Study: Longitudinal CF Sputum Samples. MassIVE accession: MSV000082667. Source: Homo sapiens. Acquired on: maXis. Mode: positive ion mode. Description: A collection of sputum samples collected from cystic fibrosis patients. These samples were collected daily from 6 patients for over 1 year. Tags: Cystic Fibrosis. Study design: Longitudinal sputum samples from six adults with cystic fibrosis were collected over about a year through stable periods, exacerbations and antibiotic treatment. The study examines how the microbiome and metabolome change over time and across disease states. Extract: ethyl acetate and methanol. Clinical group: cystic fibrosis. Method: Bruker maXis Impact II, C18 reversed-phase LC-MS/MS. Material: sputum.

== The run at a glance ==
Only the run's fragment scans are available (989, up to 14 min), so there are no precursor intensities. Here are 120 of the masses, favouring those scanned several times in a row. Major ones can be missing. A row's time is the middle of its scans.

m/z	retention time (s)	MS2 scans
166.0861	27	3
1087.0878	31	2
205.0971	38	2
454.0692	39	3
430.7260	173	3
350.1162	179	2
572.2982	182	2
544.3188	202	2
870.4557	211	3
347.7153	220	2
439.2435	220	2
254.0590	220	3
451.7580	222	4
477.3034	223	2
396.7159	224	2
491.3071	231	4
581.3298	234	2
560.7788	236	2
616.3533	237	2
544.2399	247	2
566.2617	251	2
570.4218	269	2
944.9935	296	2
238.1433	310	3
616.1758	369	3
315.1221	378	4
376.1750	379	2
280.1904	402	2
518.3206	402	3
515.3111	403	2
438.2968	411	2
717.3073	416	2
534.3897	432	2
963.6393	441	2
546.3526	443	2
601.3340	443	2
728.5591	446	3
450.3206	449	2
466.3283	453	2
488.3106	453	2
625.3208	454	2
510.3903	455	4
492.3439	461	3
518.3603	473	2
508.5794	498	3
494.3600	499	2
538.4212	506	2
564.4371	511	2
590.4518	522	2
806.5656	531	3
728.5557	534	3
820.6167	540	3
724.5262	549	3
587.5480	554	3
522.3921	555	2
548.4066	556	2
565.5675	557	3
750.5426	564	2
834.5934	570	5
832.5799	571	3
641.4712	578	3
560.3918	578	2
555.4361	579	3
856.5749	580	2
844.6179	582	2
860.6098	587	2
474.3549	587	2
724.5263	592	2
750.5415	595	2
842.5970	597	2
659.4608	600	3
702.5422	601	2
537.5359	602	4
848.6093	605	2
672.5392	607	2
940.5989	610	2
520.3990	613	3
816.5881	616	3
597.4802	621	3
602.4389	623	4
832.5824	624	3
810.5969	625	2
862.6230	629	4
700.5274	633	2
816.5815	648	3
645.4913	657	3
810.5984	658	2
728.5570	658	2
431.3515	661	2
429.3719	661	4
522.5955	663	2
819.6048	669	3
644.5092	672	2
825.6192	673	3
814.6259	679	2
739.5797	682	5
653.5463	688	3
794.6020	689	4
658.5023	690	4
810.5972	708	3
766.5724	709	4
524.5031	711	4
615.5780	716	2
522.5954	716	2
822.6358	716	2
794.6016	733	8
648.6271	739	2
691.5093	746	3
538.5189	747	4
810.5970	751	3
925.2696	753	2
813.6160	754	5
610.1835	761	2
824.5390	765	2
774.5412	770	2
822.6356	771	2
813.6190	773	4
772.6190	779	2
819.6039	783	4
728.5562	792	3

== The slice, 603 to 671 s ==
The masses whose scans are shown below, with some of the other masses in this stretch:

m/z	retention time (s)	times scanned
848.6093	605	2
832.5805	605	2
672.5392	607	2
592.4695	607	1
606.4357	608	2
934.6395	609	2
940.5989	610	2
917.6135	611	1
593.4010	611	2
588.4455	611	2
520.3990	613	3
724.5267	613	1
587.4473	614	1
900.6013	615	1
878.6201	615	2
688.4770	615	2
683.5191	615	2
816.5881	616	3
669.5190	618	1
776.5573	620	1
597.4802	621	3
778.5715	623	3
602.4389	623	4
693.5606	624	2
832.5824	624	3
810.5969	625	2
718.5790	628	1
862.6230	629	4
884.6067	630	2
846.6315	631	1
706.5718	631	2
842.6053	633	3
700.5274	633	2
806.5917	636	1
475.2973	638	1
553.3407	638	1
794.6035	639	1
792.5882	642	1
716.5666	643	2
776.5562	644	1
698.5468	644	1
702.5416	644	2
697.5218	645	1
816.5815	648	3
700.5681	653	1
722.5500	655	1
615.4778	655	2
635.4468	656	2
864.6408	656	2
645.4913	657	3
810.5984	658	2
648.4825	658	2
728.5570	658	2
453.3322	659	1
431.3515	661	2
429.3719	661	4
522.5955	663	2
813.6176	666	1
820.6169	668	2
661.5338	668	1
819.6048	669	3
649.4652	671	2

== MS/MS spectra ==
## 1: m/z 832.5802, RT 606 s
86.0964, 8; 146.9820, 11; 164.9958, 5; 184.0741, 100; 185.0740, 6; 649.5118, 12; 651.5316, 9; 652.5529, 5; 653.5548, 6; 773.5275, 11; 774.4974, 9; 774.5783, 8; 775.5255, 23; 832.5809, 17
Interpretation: Probably PC 40:7, C48H82NO8P, as [M+H]+. Estimated probability 0.74.
Peak assignments:
  86.0964: C5H12N+
  774.5783: C46H81NO6P+ loss of C2H2O2
  775.5255: C45H76O8P+ loss of C3H7N
  832.5809: C48H83NO8P+ (precursor)

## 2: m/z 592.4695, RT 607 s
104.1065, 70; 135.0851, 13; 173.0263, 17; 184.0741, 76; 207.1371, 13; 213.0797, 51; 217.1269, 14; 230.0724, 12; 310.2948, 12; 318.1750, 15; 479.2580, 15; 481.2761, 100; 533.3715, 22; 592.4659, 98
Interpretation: Low-mass fragments fit 104.1065 C5H14NO+. No formula scored well. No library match.

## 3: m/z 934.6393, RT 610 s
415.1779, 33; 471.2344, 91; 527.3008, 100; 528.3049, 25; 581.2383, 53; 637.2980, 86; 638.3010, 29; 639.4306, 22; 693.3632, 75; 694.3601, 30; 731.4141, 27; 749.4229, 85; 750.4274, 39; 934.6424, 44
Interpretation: Tentative composition C56H88NO10+. Another ion of the same compound would help confirm this. Estimated probability 0.73.
Peak assignments:
  415.1779: C26H25NO4+•
  527.3008: C31H43O7+
  581.2383: C32H37O10+
  637.2980: C36H45O10+
  693.3632: C40H53O10+
  694.3601: C39H52NO10+
  749.4229: C44H61O10+ loss of C12H27N
  934.6424: C56H88NO10+ (precursor)

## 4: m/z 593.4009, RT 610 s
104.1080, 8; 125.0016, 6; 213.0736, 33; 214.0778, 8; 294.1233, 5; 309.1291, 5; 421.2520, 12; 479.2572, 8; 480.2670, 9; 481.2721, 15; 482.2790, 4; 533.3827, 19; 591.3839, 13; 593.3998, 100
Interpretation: Tentatively tris(2-ethylhexyl) 2-acetyloxypropane-1,2,3-tricarboxylate, CCCCC(CC)COC(=O)CC(CC(=O)OCC(CC)CCCC)(OC(C)=O)C(=O)OCC(CC)CCCC (C32H58O8, [M+Na]+). Estimated probability 0.51.
Peak assignments:
  213.0736: C8H14NaO5+
  309.1291: C14H22NaO6+
  480.2670: C24H41NaO8+•
  593.3998: C32H58NaO8+ (precursor)
Ranked candidates for C32H58O8 [M+Na]+:
  tris(2-ethylhexyl) 2-acetyloxypropane-1,2,3-tricarboxylate, CCCCC(CC)COC(=O)CC(CC(=O)OCC(CC)CCCC)(OC(C)=O)C(=O)OCC(CC)CCCC: 0.51
  CC(=O)OC(CC(=O)OCCCCCC(C)C)(CC(=O)OCCCCCC(C)C)C(=O)OCCCCCC(C)C: 0.06
  other: 0.43

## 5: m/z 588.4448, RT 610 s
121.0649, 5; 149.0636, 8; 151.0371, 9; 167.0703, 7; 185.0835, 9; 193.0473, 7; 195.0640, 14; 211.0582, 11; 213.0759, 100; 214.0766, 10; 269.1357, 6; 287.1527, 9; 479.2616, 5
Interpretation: Appears at about the same time as scan 4, and the two masses fit one molecule, C32H58O8, as [M+Na]+ there and [M+NH4]+ here. Tentatively tris(2-ethylhexyl) 2-acetyloxypropane-1,2,3-tricarboxylate, CCCCC(CC)COC(=O)CC(CC(=O)OCC(CC)CCCC)(OC(C)=O)C(=O)OCC(CC)CCCC (C32H58O8, [M+NH4]+). Another ion of the same compound would help confirm this. Estimated probability 0.52.
Peak assignments:
  121.0649: C8H9O+
  167.0703: C9H11O3+
  213.0759: C10H13O5+

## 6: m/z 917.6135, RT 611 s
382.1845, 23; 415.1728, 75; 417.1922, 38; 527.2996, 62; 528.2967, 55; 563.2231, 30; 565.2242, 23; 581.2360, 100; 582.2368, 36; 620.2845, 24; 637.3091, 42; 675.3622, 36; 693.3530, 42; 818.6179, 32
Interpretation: Tentative composition C56H85O10+. This scan alone may not settle the call.

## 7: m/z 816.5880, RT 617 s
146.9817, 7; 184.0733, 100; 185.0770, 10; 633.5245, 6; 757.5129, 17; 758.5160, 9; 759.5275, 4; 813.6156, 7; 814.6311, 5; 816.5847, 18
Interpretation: Tentative composition C46H84NNaO7P+. Estimated probability 0.85. Likely class: Glycerophospholipids.
Peak assignments:
  146.9817: C2H5NaO4P+
  633.5245: C43H69O3+
  757.5129: C43H75NaO7P+ loss of C3H9N
  759.5275: C43H77NaO7P+ loss of C3H7N
  816.5847: C46H84NNaO7P+ (precursor)

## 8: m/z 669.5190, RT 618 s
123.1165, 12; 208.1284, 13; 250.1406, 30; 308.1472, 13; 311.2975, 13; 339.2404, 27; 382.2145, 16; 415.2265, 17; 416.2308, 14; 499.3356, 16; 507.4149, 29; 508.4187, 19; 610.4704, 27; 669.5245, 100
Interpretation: Low-mass fragments fit 123.1165 C9H15+. No formula scored well. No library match.

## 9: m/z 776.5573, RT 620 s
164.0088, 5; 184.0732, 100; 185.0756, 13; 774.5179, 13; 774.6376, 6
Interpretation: Tentative composition C45H79NO7P+. Estimated probability 0.64. Likely class: Glycerophospholipids.

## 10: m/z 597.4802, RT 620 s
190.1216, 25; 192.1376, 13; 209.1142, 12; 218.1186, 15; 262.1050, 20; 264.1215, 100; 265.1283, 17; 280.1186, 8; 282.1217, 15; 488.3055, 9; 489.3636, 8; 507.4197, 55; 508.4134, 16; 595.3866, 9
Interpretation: Tentative composition C34H65N2O6+. Another ion of the same compound would help confirm this. Estimated probability 0.69.
Peak assignments:
  190.1216: C12H16NO+
  192.1376: C12H18NO+
  264.1215: C14H18NO4+
  280.1186: C14H18NO5+
  508.4134: C34H54NO2+

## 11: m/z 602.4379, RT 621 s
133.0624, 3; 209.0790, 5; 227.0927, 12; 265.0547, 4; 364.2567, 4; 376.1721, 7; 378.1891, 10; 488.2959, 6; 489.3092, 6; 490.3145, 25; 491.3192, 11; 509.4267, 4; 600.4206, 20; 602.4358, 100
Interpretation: Tentative composition C34H61NNaO6+. Estimated probability 0.77.
Peak assignments:
  133.0624: C7H10NaO+
  209.0790: C9H14NaO4+
  265.0547: C10H12NNaO6+•
  376.1721: C18H27NNaO6+
  378.1891: C18H29NNaO6+
  488.2959: C26H43NNaO6+ loss of C8H18
  490.3145: C26H45NNaO6+ loss of C8H16
  602.4358: C34H61NNaO6+ (precursor)

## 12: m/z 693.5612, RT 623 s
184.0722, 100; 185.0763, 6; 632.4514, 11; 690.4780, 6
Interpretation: Lipid PC O-30:0 (C38H78NO7P, [M+H]+); chains and positions are not fixed. What was isolated is the M+1 isotope of that ion. Estimated probability 0.92.

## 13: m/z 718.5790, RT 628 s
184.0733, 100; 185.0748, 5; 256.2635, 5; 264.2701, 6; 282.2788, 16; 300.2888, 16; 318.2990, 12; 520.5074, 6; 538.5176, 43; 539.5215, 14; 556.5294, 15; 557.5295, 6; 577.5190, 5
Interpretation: Neutral losses: C6H10O5 to 556.5294, C6H12O6 to 538.5176. No formula scored well. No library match.

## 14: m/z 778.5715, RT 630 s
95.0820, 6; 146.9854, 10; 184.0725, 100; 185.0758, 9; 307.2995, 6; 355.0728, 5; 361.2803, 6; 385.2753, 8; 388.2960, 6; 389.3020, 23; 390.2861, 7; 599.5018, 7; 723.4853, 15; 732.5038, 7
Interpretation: Tentative composition C45H81NO7P+. Estimated probability 0.74. Likely class: Glycerophospholipids.
Peak assignments:
  307.2995: C21H39O+
  388.2960: C21H43NO3P+
  599.5018: C39H67O4+ loss of C6H14NO3P

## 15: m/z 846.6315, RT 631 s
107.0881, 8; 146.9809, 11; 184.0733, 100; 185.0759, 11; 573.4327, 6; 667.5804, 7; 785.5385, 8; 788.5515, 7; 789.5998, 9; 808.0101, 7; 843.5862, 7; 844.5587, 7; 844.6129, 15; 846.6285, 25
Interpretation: Tentatively the lipid PC O-42:7 (C50H88NO7P, [M+H]+). This scan alone may not settle the call. Estimated probability 0.69.

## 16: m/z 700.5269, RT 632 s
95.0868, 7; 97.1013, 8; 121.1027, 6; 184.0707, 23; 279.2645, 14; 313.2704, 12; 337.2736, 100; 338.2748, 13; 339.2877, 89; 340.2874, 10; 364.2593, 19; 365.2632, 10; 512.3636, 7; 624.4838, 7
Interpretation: Ion C39H75NO7P+, likely [M+H]+ of C39H74NO7P; structure open. Estimated probability 0.92. Likely class: Glycerophospholipids.
Peak assignments:
  97.1013: C7H13+
  337.2736: C21H37O3+
  339.2877: C21H39O3+
  364.2593: C18H39NO4P+

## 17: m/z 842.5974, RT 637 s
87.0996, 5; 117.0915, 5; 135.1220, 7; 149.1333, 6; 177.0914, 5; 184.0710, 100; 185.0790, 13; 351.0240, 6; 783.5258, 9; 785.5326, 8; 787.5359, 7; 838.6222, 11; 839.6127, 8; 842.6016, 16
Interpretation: Tentative composition C48H86NNaO7P+. Another ion of the same compound would help confirm this. Estimated probability 0.85.
Peak assignments:
  117.0915: C6H13O2+
  149.1333: C11H17+
  177.0914: C11H13O2+
  185.0790: C7H14NaO4+
  783.5258: C45H77NaO7P+ loss of C3H9N
  842.6016: C48H86NNaO7P+ (precursor)

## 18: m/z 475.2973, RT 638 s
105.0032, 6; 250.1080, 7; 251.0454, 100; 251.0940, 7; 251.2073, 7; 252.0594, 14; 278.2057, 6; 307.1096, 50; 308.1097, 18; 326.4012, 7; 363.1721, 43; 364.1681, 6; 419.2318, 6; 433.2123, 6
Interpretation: Tentatively bis(2,4-ditert-butylphenyl) hydrogen phosphate, CC(C)(C)c1ccc(OP(=O)(O)Oc2ccc(C(C)(C)C)cc2C(C)(C)C)c(C(C)(C)C)c1 (C28H43O4P, [M+H]+). This scan alone may not settle the call. Estimated probability 0.53.
Peak assignments:
  251.0454: C12H12O4P+
  307.1096: C16H20O4P+ loss of C12H24
  363.1721: C20H28O4P+ loss of C8H16
Ranked candidates for C28H43O4P [M+H]+:
  bis(2,4-ditert-butylphenyl) hydrogen phosphate, CC(C)(C)c1ccc(OP(=O)(O)Oc2ccc(C(C)(C)C)cc2C(C)(C)C)c(C(C)(C)C)c1: 0.53
  other: 0.47

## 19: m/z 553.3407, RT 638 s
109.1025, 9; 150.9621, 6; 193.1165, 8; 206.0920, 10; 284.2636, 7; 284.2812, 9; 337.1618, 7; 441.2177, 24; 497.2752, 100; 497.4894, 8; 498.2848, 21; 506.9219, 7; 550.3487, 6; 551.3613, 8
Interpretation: Tentative composition C32H51NaO4P+. Another ion of the same compound would help confirm this.

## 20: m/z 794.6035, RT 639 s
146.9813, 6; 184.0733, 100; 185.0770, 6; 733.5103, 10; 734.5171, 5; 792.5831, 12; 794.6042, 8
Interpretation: Tentative composition C46H85NO7P+. Estimated probability 0.63. Likely class: Glycerophospholipids.

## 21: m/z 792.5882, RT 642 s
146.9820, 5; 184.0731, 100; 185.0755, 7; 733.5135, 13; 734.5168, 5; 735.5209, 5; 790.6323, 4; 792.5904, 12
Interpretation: Tentatively the lipid PC O-38:6 (C46H82NO7P, [M+H]+). This scan alone may not settle the call. Estimated probability 0.67.
Peak assignments:
  733.5135: C43H74O7P+ loss of C3H9N
  792.5904: C46H83NO7P+ (precursor)

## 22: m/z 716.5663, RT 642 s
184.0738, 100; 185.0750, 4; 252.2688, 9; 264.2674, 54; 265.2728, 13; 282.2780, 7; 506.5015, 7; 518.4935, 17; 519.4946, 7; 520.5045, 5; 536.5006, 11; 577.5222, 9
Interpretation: No formula scored well. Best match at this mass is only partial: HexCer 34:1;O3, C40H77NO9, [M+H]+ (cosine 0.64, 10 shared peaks).

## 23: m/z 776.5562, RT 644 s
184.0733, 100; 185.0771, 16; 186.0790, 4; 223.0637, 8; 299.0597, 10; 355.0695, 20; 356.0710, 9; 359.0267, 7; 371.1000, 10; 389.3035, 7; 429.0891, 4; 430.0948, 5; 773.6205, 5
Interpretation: Tentative composition C45H79NO7P+.
Peak assignments:
  389.3035: C25H41O3+

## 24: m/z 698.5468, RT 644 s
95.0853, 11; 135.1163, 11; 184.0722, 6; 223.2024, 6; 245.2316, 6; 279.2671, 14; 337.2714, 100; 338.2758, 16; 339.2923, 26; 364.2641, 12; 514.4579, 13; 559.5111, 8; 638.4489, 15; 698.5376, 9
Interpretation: Tentative composition C40H77NO6P+.

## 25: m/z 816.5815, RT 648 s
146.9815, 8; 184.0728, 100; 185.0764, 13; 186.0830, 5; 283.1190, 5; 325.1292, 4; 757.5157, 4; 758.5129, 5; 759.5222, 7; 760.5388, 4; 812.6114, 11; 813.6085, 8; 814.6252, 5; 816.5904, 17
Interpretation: Tentative composition C46H84NNaO7P+. Another ion of the same compound would help confirm this. Estimated probability 0.77.
Peak assignments:
  146.9815: C2H5NaO4P+
  757.5157: C43H75NaO7P+ loss of C3H9N
  816.5904: C46H84NNaO7P+ (precursor)

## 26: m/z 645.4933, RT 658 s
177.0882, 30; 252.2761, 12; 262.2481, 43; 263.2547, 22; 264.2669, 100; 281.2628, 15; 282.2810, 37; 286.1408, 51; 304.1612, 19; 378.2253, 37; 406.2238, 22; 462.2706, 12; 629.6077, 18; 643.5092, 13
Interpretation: Tentative composition C35H70N2O6P+.

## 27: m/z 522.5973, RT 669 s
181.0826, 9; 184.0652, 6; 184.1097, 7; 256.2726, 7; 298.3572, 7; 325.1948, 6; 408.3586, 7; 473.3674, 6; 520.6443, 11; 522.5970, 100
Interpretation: Tentative composition C36H76N+.

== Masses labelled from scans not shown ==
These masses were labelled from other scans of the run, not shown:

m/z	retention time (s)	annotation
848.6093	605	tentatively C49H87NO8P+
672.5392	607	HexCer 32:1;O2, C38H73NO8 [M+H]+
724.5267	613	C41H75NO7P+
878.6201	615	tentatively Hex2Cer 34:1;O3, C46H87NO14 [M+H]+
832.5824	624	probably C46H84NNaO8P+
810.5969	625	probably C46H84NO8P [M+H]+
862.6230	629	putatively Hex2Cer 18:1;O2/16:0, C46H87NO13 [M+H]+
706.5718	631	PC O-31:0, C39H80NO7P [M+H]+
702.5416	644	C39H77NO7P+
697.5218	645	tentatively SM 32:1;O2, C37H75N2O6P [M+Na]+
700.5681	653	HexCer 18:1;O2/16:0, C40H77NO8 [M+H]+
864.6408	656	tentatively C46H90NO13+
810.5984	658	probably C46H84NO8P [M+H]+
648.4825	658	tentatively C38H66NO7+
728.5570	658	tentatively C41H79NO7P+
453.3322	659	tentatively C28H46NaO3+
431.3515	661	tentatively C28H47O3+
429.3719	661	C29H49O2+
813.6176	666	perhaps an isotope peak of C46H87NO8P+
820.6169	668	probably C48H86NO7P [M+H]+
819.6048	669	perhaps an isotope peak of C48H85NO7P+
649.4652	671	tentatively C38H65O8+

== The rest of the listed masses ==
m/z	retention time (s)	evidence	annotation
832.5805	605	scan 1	likely PC 40:7, C48H82NO8P [M+H]+
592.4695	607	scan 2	unknown
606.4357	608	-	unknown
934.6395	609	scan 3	tentatively C56H88NO10+
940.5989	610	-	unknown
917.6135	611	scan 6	tentatively C56H85O10+
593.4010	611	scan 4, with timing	probably [M+Na]+ of the molecule that gives 588.4455 (C32H58O8), usually a lab contaminant
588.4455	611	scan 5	tentatively tris(2-ethylhexyl) 2-acetyloxypropane-1,2,3-tricarboxylate, C32H58O8 [M+NH4]+, usually a lab contaminant
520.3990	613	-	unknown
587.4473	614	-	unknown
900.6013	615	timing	probably [M+Na]+ of the molecule that gives 878.6201 (tentatively Hex2Cer 34:1;O3)
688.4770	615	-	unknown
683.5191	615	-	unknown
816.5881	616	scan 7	tentatively C46H84NNaO7P+
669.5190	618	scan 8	unknown
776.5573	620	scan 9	tentatively C45H79NO7P+
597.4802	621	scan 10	tentatively C34H65N2O6+
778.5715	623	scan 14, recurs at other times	tentatively C45H81NO7P+ (perhaps background, or a peak's tail)
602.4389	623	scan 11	tentatively C34H61NNaO6+
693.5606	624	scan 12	perhaps an isotope peak of C38H79NO7P+
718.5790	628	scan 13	unknown
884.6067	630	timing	probably [M+Na]+ of the molecule that gives 862.6230 (putatively Hex2Cer 18:1;O2/16:0)
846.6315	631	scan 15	tentatively PC O-42:7, C50H88NO7P [M+H]+
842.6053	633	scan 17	tentatively C48H86NNaO7P+
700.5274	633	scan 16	probably C39H74NO7P [M+H]+
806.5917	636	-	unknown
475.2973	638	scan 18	tentatively bis(2,4-ditert-butylphenyl) hydrogen phosphate, C28H43O4P [M+H]+, usually a lab contaminant
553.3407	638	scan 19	tentatively C32H51NaO4P+
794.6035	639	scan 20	tentatively C46H85NO7P+
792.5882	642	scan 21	tentatively PC O-38:6, C46H82NO7P [M+H]+
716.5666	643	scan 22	unknown
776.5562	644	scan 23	tentatively C45H79NO7P+
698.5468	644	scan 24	tentatively C40H77NO6P+
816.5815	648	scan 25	tentatively C46H84NNaO7P+
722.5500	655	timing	probably [M+Na]+ of the molecule that gives 700.5681 (HexCer 18:1;O2/16:0)
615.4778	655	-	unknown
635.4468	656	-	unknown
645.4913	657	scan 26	tentatively C35H70N2O6P+
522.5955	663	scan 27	tentatively C36H76N+
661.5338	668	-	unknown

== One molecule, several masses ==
- At 611 s, 2 masses probably come from one molecule, tentatively tris(2-ethylhexyl) 2-acetyloxypropane-1,2,3-tricarboxylate (C32H58O8), usually a lab contaminant: 588.4455 [M+NH4]+ and 593.4010 [M+Na]+.
- At 615 s, 2 masses probably come from one molecule, tentatively Hex2Cer 34:1;O3 (C46H87NO14): 878.6201 [M+H]+ and 900.6013 [M+Na]+.
- At 629 s, 2 masses probably come from one molecule, putatively Hex2Cer 18:1;O2/16:0 (C46H87NO13): 862.6230 [M+H]+ and 884.6067 [M+Na]+.
- At 653 s, 2 masses probably come from one molecule, HexCer 18:1;O2/16:0 (C40H77NO8): 700.5681 [M+H]+ and 722.5500 [M+Na]+.